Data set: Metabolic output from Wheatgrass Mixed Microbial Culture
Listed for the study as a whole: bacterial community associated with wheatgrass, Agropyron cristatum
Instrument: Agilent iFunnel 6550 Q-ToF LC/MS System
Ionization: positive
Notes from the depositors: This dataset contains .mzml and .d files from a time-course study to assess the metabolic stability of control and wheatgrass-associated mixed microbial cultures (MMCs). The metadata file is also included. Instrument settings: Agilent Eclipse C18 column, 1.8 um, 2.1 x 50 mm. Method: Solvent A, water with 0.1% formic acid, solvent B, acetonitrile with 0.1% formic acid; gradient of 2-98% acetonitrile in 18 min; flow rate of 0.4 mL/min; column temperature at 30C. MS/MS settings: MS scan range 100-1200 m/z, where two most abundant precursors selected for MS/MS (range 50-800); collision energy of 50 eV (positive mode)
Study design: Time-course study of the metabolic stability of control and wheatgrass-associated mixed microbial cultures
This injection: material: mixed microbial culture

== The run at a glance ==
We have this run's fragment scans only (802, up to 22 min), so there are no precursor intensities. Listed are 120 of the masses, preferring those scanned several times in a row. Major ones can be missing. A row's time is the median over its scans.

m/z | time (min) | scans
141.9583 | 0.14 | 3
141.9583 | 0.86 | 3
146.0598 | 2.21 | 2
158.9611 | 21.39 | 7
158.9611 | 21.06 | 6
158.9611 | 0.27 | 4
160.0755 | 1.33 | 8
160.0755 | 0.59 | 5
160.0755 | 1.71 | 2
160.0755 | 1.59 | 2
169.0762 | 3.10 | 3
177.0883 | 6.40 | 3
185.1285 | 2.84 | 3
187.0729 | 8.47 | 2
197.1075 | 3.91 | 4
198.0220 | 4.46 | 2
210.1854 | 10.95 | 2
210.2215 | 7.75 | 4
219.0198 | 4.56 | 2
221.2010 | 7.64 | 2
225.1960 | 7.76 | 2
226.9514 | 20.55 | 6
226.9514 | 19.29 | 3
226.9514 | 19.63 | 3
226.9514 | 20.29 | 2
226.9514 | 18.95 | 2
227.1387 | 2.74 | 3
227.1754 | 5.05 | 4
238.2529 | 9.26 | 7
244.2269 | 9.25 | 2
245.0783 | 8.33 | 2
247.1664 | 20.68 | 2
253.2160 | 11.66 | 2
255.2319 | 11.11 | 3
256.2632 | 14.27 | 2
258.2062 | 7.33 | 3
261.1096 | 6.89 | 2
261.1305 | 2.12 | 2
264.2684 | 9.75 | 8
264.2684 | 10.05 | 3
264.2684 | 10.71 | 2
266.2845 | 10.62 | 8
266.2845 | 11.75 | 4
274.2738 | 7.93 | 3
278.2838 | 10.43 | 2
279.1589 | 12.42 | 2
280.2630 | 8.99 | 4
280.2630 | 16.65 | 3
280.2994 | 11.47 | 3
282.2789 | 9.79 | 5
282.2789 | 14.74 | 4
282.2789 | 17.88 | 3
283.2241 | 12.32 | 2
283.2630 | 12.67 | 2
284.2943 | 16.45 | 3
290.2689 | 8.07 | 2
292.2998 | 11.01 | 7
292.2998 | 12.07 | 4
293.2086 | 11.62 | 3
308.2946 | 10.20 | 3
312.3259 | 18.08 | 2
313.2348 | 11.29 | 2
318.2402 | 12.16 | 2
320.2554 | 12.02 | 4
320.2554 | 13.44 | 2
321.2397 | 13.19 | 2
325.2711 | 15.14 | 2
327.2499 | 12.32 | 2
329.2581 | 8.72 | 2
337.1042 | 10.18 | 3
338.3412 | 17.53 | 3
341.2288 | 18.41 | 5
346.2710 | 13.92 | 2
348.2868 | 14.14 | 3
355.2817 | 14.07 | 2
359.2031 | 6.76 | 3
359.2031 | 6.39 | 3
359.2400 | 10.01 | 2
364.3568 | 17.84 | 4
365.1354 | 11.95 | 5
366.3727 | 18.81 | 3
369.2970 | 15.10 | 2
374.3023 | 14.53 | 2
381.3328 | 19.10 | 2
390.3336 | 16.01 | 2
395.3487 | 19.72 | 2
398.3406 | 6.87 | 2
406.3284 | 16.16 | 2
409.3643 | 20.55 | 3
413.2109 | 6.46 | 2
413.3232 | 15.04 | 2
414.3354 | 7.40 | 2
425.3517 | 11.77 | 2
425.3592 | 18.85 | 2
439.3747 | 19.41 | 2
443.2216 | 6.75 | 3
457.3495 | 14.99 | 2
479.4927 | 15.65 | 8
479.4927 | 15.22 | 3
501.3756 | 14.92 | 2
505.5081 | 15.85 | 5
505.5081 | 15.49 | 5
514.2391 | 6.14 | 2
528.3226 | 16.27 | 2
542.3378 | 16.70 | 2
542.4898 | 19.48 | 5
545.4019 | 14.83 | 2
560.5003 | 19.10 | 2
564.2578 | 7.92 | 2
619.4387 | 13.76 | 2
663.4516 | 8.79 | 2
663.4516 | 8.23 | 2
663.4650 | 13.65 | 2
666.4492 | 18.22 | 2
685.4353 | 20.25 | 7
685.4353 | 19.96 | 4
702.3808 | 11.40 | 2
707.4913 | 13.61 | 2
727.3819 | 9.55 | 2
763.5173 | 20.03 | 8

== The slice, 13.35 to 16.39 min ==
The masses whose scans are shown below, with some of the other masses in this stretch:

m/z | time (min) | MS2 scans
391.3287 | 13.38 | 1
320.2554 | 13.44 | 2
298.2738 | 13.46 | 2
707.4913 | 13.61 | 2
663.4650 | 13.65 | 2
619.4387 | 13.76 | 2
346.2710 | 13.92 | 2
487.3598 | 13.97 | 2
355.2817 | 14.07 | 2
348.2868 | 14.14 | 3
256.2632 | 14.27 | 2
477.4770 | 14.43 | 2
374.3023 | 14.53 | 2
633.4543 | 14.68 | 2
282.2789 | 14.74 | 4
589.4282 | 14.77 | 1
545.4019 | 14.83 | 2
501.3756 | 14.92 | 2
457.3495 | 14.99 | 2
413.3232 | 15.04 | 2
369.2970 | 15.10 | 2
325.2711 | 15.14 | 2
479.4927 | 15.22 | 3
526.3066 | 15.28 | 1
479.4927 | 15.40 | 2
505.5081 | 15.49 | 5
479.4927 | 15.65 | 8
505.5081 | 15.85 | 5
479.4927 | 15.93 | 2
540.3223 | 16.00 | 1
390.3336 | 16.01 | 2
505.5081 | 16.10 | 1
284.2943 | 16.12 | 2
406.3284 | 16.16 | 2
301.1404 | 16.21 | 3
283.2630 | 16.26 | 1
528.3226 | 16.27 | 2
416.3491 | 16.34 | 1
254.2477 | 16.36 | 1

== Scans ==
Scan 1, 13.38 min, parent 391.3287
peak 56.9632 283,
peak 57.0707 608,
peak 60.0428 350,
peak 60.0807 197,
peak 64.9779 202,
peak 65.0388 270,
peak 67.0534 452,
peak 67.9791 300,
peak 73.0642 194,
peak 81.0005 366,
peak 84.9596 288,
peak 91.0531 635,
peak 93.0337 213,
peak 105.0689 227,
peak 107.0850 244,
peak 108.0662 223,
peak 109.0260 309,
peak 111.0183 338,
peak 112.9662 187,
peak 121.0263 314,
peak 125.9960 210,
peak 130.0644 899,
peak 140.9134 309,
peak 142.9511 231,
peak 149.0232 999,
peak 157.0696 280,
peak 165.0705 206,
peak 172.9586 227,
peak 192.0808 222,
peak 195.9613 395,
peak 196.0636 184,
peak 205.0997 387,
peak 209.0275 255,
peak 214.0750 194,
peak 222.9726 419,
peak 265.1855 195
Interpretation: Fragments with one fitting formula: 130.0644 C9H8N+, 111.0183 C4H3N2O2+, 107.0850 C8H11+, 105.0689 C8H9+, 93.0337 C6H5O+, 67.0534 C5H7+, 65.0388 C5H5+, 60.0807 C3H10N+. Possible markers: 130.0644 (indole methylene).

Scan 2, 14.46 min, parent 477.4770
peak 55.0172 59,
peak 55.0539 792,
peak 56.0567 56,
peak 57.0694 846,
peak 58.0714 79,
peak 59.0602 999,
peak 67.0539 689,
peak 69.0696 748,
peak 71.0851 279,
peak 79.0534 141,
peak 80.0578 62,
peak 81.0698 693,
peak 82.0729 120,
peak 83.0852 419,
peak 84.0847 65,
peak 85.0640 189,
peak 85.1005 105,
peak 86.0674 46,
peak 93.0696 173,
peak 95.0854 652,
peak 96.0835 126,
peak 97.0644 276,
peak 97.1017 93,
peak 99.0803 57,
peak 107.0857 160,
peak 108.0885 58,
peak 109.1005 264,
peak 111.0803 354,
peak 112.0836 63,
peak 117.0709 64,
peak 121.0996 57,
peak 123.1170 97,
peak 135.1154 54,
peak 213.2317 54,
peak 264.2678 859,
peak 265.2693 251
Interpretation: Formula candidates: C31H61N2O+ 0.60. The first would be C31H60N2O as [M+H]+. Under C31H61N2O+: fragment formulas: 264.2678 C18H34N+, 213.2317 C13H29N2+, 123.1170 C9H15+, 111.0803 C7H11O+, 109.1005 C8H13+, 107.0857 C8H11+, 99.0803 C6H11O+, 97.1017 C7H13+, 97.0644 C6H9O+, 95.0854 C7H11+, 93.0696 C7H9+, 85.1005 C6H13+, 85.0640 C5H9O+, 83.0852 C6H11+, 81.0698 C6H9+, 79.0534 C6H7+, 71.0851 C5H11+, 69.0696 C5H9+, 67.0539 C5H7+, 59.0602 C2H7N2+, 57.0694 C4H9+, 55.0539 C4H7+, 55.0172 C3H3O+.

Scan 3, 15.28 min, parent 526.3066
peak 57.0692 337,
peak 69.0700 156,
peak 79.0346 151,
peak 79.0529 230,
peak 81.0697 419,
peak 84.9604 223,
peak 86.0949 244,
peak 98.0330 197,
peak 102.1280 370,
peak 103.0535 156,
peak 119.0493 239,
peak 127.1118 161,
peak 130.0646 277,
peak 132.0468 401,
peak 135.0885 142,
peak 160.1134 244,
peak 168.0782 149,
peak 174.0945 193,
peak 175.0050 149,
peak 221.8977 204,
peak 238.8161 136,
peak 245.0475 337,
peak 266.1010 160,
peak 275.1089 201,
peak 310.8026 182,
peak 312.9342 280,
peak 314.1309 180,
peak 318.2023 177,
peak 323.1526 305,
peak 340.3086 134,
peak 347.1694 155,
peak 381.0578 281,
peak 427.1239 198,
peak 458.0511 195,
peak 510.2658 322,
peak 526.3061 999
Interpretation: Fragments with one fitting formula: 130.0646 C9H8N+, 127.1118 C8H15O+, 103.0535 C8H7+, 102.1280 C6H16N+, 81.0697 C6H9+, 69.0700 C5H9+, 57.0692 C4H9+. Possible markers: 130.0646 (indole methylene).

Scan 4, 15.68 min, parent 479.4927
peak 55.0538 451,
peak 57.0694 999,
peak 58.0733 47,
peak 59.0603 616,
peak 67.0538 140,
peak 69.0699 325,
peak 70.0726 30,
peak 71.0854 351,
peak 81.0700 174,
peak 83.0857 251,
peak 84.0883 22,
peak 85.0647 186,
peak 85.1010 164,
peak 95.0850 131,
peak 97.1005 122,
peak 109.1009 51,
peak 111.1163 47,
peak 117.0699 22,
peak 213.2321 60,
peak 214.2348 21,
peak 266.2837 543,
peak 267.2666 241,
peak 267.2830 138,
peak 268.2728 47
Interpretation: Ion formula probably C31H63N2O+. (p = 0.81).
Peak formulas, by exact mass:
- 267.2666 = C18H35O+
- 266.2837 = C18H36N+
- 213.2321 = C13H29N2+
- 111.1163 = C8H15+
- 109.1009 = C8H13+
- 97.1005 = C7H13+
- 95.0850 = C7H11+
- 85.1010 = C6H13+
- 85.0647 = C5H9O+
- 83.0857 = C6H11+
- 81.0700 = C6H9+
- 71.0854 = C5H11+
- 69.0699 = C5H9+
- 67.0538 = C5H7+
- 59.0603 = C2H7N2+
- 57.0694 = C4H9+
- 55.0538 = C4H7+

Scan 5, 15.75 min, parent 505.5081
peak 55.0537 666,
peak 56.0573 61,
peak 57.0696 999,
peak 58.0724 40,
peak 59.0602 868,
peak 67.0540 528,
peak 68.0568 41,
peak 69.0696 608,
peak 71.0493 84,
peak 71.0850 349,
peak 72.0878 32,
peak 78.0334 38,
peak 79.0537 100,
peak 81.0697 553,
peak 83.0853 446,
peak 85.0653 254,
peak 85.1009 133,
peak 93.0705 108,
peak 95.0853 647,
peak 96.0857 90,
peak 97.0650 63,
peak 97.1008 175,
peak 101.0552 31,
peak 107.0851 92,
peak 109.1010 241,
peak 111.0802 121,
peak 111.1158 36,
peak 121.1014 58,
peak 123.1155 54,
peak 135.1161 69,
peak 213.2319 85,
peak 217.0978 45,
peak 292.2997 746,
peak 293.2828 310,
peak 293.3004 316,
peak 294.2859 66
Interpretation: Fragments with one fitting formula: 135.1161 C10H15+, 121.1014 C9H13+, 111.0802 C7H11O+, 109.1010 C8H13+, 107.0851 C8H11+, 97.1008 C7H13+, 97.0650 C6H9O+, 95.0853 C7H11+, 93.0705 C7H9+, 85.1009 C6H13+, 85.0653 C5H9O+, 83.0853 C6H11+, 81.0697 C6H9+, 79.0537 C6H7+, 71.0850 C5H11+, 71.0493 C4H7O+, 69.0696 C5H9+, 67.0540 C5H7+, 59.0602 C2H7N2+, 57.0696 C4H9+, 55.0537 C4H7+. Formula candidates: C33H65N2O+ 0.44.

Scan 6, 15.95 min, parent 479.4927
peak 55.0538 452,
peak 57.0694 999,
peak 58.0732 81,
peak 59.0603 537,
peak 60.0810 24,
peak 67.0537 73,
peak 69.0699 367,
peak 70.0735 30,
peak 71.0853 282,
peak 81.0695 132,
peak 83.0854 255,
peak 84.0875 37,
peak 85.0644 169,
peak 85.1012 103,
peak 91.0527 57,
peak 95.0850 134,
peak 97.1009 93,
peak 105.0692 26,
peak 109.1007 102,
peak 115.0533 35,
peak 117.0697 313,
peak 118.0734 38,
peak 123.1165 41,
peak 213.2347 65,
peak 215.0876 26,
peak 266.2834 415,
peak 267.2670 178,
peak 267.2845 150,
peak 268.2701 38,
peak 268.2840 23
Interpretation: Ion formula probably C31H63N2O+. (p = 0.81).
Peak formulas, by exact mass:
- 267.2670 = C18H35O+
- 266.2834 = C18H36N+
- 123.1165 = C9H15+
- 117.0697 = C9H9+
- 109.1007 = C8H13+
- 97.1009 = C7H13+
- 95.0850 = C7H11+
- 85.1012 = C6H13+
- 85.0644 = C5H9O+
- 83.0854 = C6H11+
- 81.0695 = C6H9+
- 71.0853 = C5H11+
- 69.0699 = C5H9+
- 67.0537 = C5H7+
- 59.0603 = C2H7N2+
- 57.0694 = C4H9+
- 55.0538 = C4H7+

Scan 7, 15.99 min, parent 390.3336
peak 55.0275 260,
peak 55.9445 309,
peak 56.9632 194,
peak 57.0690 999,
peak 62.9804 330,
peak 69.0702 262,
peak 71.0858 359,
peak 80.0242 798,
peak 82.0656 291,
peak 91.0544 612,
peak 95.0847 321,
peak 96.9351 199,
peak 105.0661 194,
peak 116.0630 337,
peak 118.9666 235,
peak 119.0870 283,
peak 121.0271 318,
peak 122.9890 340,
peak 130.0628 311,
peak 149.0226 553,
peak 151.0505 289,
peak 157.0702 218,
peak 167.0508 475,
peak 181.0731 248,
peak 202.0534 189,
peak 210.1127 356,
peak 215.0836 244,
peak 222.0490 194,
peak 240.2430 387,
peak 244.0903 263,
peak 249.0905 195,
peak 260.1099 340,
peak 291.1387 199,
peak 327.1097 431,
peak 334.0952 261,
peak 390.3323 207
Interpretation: Ion formula probably C23H45NNaO2+. Another ion of the same compound would help confirm this.

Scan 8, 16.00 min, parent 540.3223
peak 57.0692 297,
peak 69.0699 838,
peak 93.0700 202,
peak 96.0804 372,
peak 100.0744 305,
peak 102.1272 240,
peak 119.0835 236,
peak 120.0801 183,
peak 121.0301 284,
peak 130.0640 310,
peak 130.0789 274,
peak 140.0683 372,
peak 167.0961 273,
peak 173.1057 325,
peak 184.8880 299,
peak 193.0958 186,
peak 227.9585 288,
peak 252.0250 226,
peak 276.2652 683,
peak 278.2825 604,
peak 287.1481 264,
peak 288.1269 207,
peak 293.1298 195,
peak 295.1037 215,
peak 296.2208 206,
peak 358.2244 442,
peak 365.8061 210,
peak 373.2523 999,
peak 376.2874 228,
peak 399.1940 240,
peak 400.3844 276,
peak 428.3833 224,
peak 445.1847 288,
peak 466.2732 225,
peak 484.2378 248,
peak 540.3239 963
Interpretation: Fragments with one fitting formula: 120.0801 C8H10N+, 102.1272 C6H16N+, 96.0804 C6H10N+, 93.0700 C7H9+, 69.0699 C5H9+, 57.0692 C4H9+. Possible markers: 120.0801 (phenylalanine immonium).

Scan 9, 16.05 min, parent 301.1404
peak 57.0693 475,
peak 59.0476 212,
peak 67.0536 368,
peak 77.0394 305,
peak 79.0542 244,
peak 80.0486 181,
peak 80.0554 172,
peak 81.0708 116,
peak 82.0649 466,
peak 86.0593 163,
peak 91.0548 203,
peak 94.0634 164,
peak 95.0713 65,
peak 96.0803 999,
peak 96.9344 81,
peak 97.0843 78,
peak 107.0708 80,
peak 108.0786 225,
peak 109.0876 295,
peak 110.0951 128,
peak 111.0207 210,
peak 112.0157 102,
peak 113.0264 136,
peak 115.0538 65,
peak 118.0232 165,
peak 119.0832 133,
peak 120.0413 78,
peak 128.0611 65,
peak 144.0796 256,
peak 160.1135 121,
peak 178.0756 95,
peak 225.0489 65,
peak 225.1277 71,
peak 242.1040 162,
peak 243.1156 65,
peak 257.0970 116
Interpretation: Ion formula probably C16H22NaO4+. A better scan would help confirm this. Much of the strong signal is not assigned to this ion.

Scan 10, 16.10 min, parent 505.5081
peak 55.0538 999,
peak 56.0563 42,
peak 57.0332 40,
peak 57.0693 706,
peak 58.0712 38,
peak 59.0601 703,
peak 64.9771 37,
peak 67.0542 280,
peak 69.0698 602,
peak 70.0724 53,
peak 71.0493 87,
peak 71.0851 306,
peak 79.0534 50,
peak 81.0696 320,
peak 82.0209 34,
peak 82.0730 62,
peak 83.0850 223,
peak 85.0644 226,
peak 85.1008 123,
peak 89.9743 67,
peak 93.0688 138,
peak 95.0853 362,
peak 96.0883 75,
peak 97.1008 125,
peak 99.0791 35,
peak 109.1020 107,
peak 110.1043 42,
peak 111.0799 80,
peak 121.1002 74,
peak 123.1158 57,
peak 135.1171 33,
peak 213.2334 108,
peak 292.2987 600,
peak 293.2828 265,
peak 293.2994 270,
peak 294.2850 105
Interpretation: Fragments with one fitting formula: 97.1008 C7H13+, 95.0853 C7H11+, 85.1008 C6H13+, 83.0850 C6H11+, 81.0696 C6H9+, 71.0851 C5H11+, 71.0493 C4H7O+, 69.0698 C5H9+, 67.0542 C5H7+, 59.0601 C2H7N2+, 57.0693 C4H9+, 55.0538 C4H7+. Formula candidates: C33H65N2O+ 0.36.

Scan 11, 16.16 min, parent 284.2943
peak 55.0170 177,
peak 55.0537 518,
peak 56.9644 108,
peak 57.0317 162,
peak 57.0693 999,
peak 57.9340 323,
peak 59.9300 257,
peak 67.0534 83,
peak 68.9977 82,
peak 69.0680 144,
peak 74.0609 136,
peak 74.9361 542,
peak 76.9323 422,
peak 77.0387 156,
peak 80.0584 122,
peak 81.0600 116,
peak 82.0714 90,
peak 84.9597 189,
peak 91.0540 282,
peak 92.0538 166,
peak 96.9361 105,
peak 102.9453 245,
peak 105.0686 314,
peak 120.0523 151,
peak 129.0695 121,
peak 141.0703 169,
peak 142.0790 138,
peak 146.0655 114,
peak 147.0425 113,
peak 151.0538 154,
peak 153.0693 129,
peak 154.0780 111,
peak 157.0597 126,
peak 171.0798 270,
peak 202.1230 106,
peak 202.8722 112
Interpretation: Ion formula probably C18H38NO+. Much of the strong signal is not assigned to this ion.

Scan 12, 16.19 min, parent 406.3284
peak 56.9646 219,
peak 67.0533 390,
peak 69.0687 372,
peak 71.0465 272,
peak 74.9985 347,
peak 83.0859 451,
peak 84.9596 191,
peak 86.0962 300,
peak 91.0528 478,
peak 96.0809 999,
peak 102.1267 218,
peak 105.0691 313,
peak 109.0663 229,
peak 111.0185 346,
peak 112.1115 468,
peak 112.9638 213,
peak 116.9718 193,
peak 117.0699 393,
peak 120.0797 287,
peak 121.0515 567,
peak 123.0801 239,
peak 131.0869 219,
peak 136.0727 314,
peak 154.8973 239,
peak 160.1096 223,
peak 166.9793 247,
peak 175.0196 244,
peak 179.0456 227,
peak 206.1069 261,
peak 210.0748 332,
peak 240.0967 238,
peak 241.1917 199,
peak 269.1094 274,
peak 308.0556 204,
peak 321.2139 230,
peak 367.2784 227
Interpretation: Fragments with one fitting formula: 123.0801 C8H11O+, 117.0699 C9H9+, 112.1115 C7H14N+, 111.0185 C4H3N2O2+, 105.0691 C8H9+, 96.0809 C6H10N+, 86.0962 C5H12N+, 83.0859 C6H11+. Possible markers: 86.0962 (leucine or isoleucine immonium).

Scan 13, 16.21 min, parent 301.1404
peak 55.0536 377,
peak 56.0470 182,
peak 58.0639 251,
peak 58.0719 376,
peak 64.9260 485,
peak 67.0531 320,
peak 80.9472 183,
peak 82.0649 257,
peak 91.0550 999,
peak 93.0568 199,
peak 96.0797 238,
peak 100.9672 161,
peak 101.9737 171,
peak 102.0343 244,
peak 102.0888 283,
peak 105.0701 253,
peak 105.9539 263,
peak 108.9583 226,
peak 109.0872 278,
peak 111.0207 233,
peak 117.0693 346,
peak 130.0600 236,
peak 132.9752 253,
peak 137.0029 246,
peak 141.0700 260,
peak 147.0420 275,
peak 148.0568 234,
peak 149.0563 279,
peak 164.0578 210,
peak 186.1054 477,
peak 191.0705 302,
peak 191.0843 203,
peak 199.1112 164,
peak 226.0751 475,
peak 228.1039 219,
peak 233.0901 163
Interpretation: Ion formula probably C16H22NaO4+. Much of the strong signal is not assigned to this ion.

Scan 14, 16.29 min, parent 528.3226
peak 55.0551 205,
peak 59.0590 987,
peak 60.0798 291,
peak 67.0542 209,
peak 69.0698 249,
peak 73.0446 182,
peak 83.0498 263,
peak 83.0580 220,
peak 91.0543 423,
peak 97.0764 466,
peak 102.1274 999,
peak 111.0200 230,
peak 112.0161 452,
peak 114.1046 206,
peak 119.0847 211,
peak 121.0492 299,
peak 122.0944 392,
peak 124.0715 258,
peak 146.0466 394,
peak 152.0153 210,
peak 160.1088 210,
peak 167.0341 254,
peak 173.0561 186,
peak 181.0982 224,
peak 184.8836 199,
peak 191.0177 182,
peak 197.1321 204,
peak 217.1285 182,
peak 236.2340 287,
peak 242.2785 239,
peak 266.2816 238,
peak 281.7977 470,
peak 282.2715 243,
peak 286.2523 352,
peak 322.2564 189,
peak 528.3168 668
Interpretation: Fragments with one fitting formula: 119.0847 C9H11+, 102.1274 C6H16N+, 97.0764 C5H9N2+, 91.0543 C7H7+, 69.0698 C5H9+, 67.0542 C5H7+. Possible markers: 91.0543 (benzyl or tropylium).

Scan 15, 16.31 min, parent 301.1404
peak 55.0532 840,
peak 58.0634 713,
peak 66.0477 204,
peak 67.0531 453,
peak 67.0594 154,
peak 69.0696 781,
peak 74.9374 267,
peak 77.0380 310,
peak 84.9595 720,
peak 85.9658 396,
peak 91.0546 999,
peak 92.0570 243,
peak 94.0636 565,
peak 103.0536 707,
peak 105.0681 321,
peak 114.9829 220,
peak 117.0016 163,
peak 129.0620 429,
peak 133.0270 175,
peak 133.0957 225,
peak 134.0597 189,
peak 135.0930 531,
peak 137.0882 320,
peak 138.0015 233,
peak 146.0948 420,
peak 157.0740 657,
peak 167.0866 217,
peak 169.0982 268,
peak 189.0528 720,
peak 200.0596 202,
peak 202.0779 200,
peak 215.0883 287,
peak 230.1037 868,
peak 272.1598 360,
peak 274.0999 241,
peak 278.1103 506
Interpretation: Ion formula probably C16H22NaO4+. Much of the strong signal is not assigned to this ion.

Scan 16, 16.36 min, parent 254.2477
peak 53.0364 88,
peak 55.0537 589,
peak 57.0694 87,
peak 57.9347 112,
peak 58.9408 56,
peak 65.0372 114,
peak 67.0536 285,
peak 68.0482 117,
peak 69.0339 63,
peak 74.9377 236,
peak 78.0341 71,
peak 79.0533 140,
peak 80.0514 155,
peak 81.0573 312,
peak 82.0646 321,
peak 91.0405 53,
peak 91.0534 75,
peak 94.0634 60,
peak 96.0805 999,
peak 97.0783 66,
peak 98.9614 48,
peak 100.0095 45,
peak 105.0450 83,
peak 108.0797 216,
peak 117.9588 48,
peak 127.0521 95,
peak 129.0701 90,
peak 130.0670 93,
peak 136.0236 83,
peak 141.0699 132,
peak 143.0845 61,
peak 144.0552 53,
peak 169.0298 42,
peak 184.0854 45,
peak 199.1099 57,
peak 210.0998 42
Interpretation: Ion C16H32NO+, likely [M+H]+ of C16H31NO; structure open. (p = 0.89).
Peak formulas, by exact mass:
- 108.0797 = C7H10N+
- 96.0805 = C6H10N+
- 91.0534 = C7H7+
- 82.0646 = C5H8N+
- 79.0533 = C6H7+
- 69.0339 = C4H5O+
- 67.0536 = C5H7+
- 57.0694 = C4H9+
- 55.0537 = C4H7+

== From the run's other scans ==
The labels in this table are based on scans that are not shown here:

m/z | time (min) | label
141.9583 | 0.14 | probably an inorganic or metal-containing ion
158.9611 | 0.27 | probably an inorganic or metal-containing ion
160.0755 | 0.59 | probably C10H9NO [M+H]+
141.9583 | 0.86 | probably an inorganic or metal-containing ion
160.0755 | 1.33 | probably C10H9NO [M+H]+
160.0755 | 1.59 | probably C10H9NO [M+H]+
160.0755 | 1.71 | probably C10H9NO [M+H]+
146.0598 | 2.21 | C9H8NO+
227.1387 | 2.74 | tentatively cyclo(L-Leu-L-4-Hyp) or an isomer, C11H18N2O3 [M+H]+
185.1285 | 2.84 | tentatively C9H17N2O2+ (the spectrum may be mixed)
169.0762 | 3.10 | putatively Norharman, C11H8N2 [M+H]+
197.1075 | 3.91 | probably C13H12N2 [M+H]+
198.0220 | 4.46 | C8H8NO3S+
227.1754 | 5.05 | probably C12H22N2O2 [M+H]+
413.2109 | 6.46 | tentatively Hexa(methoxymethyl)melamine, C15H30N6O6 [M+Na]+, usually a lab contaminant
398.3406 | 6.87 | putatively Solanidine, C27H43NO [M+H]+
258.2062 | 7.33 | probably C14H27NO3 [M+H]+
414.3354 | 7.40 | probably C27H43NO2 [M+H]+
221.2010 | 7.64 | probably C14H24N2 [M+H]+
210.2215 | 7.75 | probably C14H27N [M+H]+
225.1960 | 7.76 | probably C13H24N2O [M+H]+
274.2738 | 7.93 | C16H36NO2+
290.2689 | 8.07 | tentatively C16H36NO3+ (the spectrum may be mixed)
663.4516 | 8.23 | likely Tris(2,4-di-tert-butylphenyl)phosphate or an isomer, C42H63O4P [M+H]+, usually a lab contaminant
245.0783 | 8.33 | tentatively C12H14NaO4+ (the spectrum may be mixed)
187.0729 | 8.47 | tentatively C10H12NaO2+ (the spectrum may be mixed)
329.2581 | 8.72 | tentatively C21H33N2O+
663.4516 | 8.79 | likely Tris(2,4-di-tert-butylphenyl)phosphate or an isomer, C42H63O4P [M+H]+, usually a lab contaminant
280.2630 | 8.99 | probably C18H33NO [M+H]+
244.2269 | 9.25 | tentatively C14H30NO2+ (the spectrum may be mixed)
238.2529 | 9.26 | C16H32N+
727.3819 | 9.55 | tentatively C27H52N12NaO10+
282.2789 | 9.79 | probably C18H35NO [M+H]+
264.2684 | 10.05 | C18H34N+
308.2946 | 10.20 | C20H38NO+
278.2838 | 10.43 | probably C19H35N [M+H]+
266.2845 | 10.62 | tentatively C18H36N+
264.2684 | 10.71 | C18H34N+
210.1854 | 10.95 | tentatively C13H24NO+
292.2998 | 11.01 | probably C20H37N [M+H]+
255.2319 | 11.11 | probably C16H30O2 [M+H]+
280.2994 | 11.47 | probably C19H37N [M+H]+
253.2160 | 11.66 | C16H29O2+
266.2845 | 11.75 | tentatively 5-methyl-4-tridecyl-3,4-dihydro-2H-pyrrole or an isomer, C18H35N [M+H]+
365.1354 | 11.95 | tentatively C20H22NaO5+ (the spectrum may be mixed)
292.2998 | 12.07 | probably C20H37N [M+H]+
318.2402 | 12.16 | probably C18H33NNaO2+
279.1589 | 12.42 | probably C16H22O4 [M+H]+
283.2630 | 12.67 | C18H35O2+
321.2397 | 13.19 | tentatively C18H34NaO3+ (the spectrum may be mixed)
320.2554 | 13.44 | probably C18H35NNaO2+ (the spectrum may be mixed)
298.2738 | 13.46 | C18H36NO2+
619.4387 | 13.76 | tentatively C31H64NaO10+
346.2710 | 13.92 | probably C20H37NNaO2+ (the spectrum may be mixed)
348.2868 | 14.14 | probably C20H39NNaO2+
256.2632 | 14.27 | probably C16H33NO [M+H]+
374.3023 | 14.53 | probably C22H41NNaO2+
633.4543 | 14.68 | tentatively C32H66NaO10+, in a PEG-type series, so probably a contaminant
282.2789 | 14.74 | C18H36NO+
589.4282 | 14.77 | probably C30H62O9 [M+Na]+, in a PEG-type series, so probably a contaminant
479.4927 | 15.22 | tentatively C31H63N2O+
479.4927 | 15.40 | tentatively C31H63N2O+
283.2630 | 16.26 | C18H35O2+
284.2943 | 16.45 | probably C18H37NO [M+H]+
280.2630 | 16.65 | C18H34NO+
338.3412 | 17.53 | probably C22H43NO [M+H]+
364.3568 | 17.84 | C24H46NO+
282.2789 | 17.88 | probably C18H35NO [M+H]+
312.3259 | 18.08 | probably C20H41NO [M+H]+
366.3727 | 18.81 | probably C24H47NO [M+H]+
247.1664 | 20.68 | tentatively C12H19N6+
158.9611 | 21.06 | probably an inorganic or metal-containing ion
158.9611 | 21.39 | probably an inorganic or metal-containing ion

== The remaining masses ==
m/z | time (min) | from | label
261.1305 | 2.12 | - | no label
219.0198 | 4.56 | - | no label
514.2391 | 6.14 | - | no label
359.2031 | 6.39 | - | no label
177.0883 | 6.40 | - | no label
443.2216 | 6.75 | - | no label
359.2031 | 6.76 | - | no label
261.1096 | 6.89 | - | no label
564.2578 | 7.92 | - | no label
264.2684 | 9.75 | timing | probably [M+H-H2O]+ of the molecule that gives 282.2789 (C18H35NO)
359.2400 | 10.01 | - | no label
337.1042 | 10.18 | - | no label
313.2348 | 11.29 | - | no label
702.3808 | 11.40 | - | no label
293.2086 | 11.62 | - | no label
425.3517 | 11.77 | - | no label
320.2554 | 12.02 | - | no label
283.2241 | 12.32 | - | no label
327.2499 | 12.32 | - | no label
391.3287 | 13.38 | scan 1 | no label
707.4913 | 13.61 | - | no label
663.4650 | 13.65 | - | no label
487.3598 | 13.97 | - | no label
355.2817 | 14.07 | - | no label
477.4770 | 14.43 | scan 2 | no label
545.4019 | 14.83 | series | probably a PEG-type polymer or detergent, in a series 44.026 Da apart in neutral mass
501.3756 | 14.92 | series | probably a PEG-type polymer or detergent, in a series 44.026 Da apart in neutral mass
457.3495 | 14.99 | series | probably a PEG-type polymer or detergent, in a series 44.026 Da apart in neutral mass
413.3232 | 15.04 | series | probably a PEG-type polymer or detergent, in a series 44.026 Da apart in neutral mass
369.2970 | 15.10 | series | probably a PEG-type polymer or detergent, in a series 44.026 Da apart in neutral mass
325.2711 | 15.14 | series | probably a PEG-type polymer or detergent, in a series 44.026 Da apart in neutral mass
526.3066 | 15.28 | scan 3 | no label
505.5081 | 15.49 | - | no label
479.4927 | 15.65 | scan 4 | tentatively C31H63N2O+
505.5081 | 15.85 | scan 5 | no label
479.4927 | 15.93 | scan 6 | tentatively C31H63N2O+
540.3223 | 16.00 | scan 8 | no label
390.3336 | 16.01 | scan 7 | tentatively C23H45NNaO2+
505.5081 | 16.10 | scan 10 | no label
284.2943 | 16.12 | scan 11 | tentatively C18H38NO+ (the spectrum may be mixed)
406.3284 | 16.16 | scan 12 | no label
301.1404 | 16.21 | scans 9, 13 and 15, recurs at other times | tentatively C16H22NaO4+ (the spectrum may be mixed) (perhaps background, or a peak's tail)
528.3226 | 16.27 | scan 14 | no label
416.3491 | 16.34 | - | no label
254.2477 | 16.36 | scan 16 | probably C16H31NO [M+H]+
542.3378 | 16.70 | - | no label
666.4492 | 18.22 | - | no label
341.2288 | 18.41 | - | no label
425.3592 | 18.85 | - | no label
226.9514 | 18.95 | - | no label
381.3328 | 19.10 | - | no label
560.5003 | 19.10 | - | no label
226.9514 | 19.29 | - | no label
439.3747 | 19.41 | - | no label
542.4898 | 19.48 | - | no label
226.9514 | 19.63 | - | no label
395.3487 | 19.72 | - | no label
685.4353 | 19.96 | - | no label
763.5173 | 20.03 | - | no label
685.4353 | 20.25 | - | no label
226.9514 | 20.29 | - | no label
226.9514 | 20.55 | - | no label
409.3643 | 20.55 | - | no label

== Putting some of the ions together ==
- At 9.79 min, 2 masses probably come from one molecule, C18H35NO: 282.2789 [M+H]+ and 264.2684 [M+H-H2O]+.